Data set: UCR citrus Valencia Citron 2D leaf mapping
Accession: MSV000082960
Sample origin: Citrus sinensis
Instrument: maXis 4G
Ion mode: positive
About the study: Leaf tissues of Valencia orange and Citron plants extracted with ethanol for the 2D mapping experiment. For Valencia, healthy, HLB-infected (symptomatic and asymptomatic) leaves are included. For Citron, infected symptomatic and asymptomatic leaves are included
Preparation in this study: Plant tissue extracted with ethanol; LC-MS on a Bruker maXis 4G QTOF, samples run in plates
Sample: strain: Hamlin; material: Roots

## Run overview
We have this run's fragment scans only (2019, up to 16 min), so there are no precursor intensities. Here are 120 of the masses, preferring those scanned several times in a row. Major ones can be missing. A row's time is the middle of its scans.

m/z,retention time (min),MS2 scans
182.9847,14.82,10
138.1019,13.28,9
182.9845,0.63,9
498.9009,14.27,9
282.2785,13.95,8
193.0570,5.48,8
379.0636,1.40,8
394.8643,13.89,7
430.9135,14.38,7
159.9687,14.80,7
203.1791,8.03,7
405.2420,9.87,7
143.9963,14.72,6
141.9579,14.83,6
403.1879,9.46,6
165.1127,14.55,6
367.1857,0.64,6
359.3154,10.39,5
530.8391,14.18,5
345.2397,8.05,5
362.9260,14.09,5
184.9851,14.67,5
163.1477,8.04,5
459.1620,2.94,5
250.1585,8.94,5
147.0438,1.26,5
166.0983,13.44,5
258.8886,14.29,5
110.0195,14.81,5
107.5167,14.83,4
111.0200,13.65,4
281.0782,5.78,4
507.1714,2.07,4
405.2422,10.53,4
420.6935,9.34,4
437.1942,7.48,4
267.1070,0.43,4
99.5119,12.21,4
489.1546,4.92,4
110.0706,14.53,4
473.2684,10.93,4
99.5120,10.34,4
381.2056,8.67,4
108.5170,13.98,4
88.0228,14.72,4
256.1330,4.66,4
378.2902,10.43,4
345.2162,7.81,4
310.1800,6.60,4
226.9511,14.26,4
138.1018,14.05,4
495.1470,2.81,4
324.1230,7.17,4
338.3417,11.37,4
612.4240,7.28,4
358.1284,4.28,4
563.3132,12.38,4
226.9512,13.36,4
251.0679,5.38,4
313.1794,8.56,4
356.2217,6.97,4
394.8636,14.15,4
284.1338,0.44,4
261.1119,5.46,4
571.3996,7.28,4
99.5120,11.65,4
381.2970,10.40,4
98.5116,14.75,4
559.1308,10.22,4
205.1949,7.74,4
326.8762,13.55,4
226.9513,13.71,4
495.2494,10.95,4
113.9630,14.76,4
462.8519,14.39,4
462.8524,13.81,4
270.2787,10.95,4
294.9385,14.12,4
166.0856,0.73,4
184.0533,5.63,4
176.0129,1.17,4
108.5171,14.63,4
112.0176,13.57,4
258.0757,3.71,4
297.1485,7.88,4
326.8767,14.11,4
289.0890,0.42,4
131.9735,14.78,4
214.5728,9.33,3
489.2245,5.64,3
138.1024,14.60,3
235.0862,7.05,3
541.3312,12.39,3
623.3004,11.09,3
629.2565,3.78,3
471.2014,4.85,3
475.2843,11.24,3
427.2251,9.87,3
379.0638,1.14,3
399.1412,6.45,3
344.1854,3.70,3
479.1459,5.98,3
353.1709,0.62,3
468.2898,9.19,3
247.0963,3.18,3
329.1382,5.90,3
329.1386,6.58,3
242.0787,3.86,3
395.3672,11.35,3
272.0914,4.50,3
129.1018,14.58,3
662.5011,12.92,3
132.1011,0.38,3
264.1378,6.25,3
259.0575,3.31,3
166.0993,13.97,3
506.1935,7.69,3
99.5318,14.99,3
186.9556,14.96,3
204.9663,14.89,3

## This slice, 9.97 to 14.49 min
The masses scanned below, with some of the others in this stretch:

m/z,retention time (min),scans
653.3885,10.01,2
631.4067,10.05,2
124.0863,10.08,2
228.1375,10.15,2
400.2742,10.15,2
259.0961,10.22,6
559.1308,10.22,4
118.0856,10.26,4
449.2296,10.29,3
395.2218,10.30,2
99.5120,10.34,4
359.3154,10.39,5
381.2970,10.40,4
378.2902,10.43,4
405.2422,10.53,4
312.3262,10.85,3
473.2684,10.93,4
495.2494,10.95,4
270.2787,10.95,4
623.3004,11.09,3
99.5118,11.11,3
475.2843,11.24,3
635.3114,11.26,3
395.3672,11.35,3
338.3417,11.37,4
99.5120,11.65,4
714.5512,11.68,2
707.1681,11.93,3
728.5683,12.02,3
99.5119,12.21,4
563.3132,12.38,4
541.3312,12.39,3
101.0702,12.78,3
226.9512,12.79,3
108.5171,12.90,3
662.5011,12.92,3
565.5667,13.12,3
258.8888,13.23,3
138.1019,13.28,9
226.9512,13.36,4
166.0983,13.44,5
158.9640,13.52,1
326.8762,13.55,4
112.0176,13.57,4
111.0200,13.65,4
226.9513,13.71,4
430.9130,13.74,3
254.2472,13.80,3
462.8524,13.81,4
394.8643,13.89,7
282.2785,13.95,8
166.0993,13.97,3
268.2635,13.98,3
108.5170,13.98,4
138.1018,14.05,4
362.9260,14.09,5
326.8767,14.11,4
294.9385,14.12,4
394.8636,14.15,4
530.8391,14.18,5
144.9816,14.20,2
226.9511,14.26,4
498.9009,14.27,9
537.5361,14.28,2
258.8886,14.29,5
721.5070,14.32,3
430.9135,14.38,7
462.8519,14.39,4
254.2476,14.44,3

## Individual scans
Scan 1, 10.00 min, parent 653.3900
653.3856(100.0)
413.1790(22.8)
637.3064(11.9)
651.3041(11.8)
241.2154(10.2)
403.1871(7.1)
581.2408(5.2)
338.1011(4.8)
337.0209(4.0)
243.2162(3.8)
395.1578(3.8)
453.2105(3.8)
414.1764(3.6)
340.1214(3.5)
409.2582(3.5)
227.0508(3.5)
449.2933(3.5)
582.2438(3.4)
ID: Best ion formula, uncertain: C33H58NaO11+. This scan alone may not settle the call.

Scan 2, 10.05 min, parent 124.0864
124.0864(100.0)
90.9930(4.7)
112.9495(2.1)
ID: Best ion formula, uncertain: C6H10N3+. This scan alone may not settle the call.

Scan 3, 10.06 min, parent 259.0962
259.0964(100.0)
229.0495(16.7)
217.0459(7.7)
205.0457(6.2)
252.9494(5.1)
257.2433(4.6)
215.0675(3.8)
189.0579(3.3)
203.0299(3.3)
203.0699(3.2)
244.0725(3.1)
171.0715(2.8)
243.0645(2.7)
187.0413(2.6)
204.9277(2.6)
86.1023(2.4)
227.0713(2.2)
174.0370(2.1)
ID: Best ion formula, uncertain: C15H15O4+.

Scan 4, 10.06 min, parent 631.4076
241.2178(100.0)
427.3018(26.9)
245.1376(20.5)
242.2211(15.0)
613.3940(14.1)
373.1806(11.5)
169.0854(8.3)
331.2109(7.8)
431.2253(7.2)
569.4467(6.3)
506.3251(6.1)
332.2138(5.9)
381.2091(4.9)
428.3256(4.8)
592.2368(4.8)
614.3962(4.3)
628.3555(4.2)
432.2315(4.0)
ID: C33H59O11+; most likely C33H58O11 as [M+H]+. No structure assigned. Another ion of the same compound would help confirm this. Confidence 0.81.
Assigned peaks: 613.3940 C33H57O10+; 431.2253 C21H35O9+; 427.3018 C24H43O6+; 381.2091 C17H33O9+; 331.2109 C17H31O6+; 245.1376 C12H21O5+; 241.2178 C15H29O2+; 169.0854 C9H13O3+

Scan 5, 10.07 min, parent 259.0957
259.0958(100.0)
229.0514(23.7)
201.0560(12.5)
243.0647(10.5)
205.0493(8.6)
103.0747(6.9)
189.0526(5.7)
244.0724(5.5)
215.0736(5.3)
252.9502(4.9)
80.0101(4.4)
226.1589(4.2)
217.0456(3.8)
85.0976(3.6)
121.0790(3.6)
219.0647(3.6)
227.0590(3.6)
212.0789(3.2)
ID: Ion formula C15H15O4+; adduct and structure open.

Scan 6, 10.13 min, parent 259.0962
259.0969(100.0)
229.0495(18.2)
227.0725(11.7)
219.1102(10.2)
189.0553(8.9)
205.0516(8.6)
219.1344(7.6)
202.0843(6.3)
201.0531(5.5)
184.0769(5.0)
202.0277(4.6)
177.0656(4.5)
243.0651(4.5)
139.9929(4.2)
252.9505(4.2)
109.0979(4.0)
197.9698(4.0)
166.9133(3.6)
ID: Best ion formula, uncertain: C15H15O4+.

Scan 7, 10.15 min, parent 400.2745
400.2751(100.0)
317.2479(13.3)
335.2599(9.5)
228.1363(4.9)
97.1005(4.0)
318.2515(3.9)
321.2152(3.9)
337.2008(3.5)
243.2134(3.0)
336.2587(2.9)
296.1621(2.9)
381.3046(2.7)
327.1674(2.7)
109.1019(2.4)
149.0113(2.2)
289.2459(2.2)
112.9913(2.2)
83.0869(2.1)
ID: Neutral losses: CH2O2 + H2O to 336.2587. Fragments with one fitting formula: 109.1019 C8H13+, 97.1005 C7H13+, 83.0869 C6H11+. No confident formula. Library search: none.

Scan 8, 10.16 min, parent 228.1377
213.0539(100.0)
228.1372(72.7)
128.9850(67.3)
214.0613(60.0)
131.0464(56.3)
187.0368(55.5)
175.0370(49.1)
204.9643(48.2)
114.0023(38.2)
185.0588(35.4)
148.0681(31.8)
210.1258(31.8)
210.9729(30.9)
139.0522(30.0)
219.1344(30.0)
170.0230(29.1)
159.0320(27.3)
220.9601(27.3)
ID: Neutral losses: H2O to 210.1258. No confident formula. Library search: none.

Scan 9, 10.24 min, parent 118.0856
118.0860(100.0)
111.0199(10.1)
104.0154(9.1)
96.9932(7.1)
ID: Best ion formula, uncertain: C5H12NO2+.

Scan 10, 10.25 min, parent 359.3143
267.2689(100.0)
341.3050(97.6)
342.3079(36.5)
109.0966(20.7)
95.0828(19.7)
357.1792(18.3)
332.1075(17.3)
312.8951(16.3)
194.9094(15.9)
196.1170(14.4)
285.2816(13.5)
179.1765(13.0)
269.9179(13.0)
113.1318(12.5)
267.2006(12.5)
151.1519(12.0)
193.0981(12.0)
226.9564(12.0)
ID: C21H43O4+; most likely C21H42O4 as [M+H]+. No structure assigned. Much of the strong signal is not assigned to this ion.

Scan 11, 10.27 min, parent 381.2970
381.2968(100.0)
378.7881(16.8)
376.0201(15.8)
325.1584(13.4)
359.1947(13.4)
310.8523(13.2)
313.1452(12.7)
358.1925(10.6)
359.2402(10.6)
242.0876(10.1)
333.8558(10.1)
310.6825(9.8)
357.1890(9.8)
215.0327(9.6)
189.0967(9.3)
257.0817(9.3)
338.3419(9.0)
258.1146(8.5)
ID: Elutes with scan 10, and together they fit one molecule, C21H42O4, as [M+H]+ there and [M+Na]+ here. Without that clue: Best ion formula, uncertain: C23H41O4+. This scan alone may not settle the call. Much of the strong signal is not assigned to this ion.

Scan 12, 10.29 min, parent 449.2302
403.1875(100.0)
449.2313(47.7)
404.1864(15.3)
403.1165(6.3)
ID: C26H34NaO5+; most likely C26H34O5 as [M+Na]+. No structure assigned. This scan alone may not settle the call. Confidence 0.77.
Assigned peaks: 449.2313 precursor; 403.1875 C24H28NaO4+

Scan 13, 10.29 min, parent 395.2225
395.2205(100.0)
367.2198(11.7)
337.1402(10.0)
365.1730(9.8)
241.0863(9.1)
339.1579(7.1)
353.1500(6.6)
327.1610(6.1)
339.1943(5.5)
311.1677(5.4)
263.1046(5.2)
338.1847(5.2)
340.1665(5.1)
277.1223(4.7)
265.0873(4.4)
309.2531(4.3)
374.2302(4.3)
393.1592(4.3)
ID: Best ion formula, uncertain: C25H31O4+. This scan alone may not settle the call.

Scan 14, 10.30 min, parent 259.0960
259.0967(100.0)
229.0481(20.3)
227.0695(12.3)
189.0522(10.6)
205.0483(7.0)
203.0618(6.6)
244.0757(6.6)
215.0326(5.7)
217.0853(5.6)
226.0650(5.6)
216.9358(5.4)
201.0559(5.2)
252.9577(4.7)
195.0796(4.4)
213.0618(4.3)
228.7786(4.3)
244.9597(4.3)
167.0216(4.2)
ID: Best ion formula, uncertain: C15H15O4+.

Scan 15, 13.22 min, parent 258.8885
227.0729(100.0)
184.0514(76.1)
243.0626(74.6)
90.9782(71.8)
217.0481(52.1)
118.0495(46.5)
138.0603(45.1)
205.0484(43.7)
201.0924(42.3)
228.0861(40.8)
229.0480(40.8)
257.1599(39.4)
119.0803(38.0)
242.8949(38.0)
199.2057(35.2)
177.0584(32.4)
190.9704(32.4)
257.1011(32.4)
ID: No confident formula. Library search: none.

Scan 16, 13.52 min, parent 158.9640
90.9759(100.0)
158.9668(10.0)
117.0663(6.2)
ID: Reads as salt cluster ion. This scan alone may not settle the call. Confidence 0.94.

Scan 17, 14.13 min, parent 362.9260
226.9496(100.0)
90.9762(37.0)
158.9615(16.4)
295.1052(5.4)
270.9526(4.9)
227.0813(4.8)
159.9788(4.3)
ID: Reads as salt cluster ion. Confidence 0.80.

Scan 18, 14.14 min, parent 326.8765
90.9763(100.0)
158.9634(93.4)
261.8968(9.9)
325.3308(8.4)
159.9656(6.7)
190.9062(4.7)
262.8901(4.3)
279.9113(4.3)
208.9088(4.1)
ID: Reads as inorganic or metal-containing ion. Confidence 0.80.

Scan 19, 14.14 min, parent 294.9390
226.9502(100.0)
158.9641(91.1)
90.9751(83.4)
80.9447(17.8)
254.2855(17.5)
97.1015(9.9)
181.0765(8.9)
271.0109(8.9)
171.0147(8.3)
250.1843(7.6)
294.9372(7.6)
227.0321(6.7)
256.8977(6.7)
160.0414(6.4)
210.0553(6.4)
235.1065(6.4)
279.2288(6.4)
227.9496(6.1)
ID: Reads as salt cluster ion. Confidence 0.97.

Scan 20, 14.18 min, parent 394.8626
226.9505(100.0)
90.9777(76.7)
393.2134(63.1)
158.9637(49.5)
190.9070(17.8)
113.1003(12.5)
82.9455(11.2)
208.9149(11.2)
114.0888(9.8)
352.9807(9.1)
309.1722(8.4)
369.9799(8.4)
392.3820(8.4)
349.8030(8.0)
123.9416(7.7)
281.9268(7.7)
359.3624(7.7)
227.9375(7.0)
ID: Reads as inorganic or metal-containing ion. Confidence 0.80.

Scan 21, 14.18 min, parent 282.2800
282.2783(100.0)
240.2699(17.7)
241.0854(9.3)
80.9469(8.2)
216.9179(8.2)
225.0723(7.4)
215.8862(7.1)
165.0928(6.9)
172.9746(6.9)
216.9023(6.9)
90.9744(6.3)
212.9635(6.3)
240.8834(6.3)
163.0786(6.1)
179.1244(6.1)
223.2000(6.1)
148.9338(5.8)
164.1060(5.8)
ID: Best ion formula, uncertain: C18H36NO+.

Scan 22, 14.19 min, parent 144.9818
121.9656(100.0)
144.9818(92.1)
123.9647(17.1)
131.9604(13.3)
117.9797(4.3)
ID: Reads as inorganic or metal-containing ion. Confidence 0.80.

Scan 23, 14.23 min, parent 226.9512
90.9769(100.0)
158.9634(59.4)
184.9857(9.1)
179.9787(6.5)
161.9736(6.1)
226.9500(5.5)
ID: Reads as salt cluster ion. Confidence 0.80.

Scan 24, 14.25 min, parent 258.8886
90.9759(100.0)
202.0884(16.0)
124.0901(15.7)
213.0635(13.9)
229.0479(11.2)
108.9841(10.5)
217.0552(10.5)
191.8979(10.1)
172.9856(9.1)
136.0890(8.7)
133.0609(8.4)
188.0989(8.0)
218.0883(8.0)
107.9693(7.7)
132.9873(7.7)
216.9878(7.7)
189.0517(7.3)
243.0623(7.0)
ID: Probably not a sample metabolite as such: salt cluster ion, CH5O4Cl2Na3K+. This scan alone may not settle the call. Confidence 0.94.

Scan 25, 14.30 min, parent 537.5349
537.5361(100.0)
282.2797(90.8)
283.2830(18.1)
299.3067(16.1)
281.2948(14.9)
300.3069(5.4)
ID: Tentatively N-[2-(hexadecanoylamino)ethyl]hexadecanamide, CCCCCCCCCCCCCCCC(=O)NCCNC(=O)CCCCCCCCCCCCCCC or a related isomer (C34H68N2O2, [M+H]+). Confidence 0.68. Likely class: Fatty Acyls.
Assigned peaks: 537.5361 precursor; 299.3067 C18H39N2O+; 282.2797 C18H36NO+; 281.2948 C18H37N2+

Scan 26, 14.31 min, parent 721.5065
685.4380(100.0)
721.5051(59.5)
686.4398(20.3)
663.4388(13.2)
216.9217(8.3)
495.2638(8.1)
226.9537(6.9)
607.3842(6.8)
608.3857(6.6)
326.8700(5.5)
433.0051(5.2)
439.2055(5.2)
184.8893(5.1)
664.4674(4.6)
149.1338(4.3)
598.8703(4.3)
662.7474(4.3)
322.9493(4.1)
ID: Best ion formula, uncertain: C44H70N2O4P+. Another ion of the same compound would help confirm this. Much of the strong signal is not assigned to this ion.

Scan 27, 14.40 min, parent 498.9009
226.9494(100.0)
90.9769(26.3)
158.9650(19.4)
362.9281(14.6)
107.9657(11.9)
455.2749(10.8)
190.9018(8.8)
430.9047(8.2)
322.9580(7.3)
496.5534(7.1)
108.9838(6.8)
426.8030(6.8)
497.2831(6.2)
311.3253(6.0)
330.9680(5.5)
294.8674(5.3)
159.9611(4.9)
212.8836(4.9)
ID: Reads as salt cluster ion. This scan alone may not settle the call. Confidence 0.70.

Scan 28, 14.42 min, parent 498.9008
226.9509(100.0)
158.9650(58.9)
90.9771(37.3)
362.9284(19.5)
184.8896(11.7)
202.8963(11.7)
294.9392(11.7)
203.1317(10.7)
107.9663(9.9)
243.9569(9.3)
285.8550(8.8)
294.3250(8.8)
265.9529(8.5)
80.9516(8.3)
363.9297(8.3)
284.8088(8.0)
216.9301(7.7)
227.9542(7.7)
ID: Reads as salt cluster ion. This scan alone may not settle the call. Confidence 0.67.

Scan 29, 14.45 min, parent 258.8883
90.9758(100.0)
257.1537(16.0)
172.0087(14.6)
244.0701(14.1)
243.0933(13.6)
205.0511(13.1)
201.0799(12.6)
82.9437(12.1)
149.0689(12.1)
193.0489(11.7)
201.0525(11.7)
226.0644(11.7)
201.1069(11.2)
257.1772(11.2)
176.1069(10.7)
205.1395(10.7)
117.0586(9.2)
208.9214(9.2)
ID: Probably not a sample metabolite as such: salt cluster ion, CH5O4Cl2Na3K+. This scan alone may not settle the call. Confidence 0.94.

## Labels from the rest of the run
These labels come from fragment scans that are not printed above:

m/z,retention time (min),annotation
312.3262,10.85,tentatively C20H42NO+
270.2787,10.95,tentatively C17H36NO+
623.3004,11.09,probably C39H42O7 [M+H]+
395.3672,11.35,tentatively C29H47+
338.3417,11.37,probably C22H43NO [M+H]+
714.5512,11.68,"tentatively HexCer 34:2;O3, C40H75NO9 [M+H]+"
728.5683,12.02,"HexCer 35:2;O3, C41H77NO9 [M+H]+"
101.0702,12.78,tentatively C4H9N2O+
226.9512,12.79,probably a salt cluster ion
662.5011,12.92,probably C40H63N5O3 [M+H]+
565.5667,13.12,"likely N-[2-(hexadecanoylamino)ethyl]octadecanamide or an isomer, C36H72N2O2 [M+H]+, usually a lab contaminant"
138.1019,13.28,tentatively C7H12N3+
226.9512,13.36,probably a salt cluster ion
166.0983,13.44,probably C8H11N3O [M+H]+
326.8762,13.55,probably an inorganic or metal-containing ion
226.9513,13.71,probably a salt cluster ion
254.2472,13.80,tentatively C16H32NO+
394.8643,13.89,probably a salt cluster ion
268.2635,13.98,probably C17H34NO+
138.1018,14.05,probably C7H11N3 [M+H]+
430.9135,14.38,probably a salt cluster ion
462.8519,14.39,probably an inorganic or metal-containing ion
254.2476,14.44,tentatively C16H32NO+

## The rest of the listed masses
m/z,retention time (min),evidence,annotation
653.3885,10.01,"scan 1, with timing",probably [M+Na]+ of the molecule that gives 631.4067 (C33H58O11)
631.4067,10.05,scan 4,probably C33H58O11 [M+H]+
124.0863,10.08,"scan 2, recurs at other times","tentatively C6H10N3+ (perhaps background, or a peak's tail)"
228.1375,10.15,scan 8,not assigned
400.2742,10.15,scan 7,not assigned
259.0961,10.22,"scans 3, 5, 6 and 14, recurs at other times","tentatively C15H15O4+ (perhaps background, or a peak's tail)"
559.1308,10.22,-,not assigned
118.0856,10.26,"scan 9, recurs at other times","tentatively C5H12NO2+ (perhaps background, or a peak's tail)"
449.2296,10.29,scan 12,probably C26H34O5 [M+Na]+
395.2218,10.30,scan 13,tentatively C25H31O4+
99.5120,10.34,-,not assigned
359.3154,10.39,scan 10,probably C21H42O4 [M+H]+ (the spectrum may be mixed)
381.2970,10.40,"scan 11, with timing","tentatively C23H41O4+ (the spectrum may be mixed), though it may just be [M+Na]+ of the molecule that gives 359.3154 (C21H42O4)"
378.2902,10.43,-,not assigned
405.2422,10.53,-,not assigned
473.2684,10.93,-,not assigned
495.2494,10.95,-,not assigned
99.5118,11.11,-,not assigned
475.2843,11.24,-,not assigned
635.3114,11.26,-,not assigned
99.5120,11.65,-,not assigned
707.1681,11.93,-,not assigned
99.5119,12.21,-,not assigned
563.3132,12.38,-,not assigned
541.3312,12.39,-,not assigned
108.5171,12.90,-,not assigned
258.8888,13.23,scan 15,not assigned
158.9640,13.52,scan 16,probably a salt cluster ion
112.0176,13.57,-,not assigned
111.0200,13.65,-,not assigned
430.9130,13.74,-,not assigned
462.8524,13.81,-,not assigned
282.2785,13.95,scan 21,tentatively C18H36NO+
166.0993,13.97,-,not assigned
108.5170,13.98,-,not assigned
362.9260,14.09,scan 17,probably a salt cluster ion
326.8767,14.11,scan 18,probably an inorganic or metal-containing ion
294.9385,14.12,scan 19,probably a salt cluster ion
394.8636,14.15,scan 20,probably an inorganic or metal-containing ion
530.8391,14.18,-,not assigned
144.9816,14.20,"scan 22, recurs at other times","probably an inorganic or metal-containing ion (perhaps background, or a peak's tail)"
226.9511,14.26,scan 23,probably a salt cluster ion
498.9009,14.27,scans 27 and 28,probably a salt cluster ion
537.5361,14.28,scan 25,"tentatively N-[2-(hexadecanoylamino)ethyl]hexadecanamide or an isomer, C34H68N2O2 [M+H]+, usually a lab contaminant"
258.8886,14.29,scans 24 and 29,probably a salt cluster ion
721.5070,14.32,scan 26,tentatively C44H70N2O4P+ (the spectrum may be mixed)

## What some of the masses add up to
- At 10.05 min, 2 masses probably come from one molecule, C33H58O11: 631.4067 [M+H]+ and 653.3885 [M+Na]+.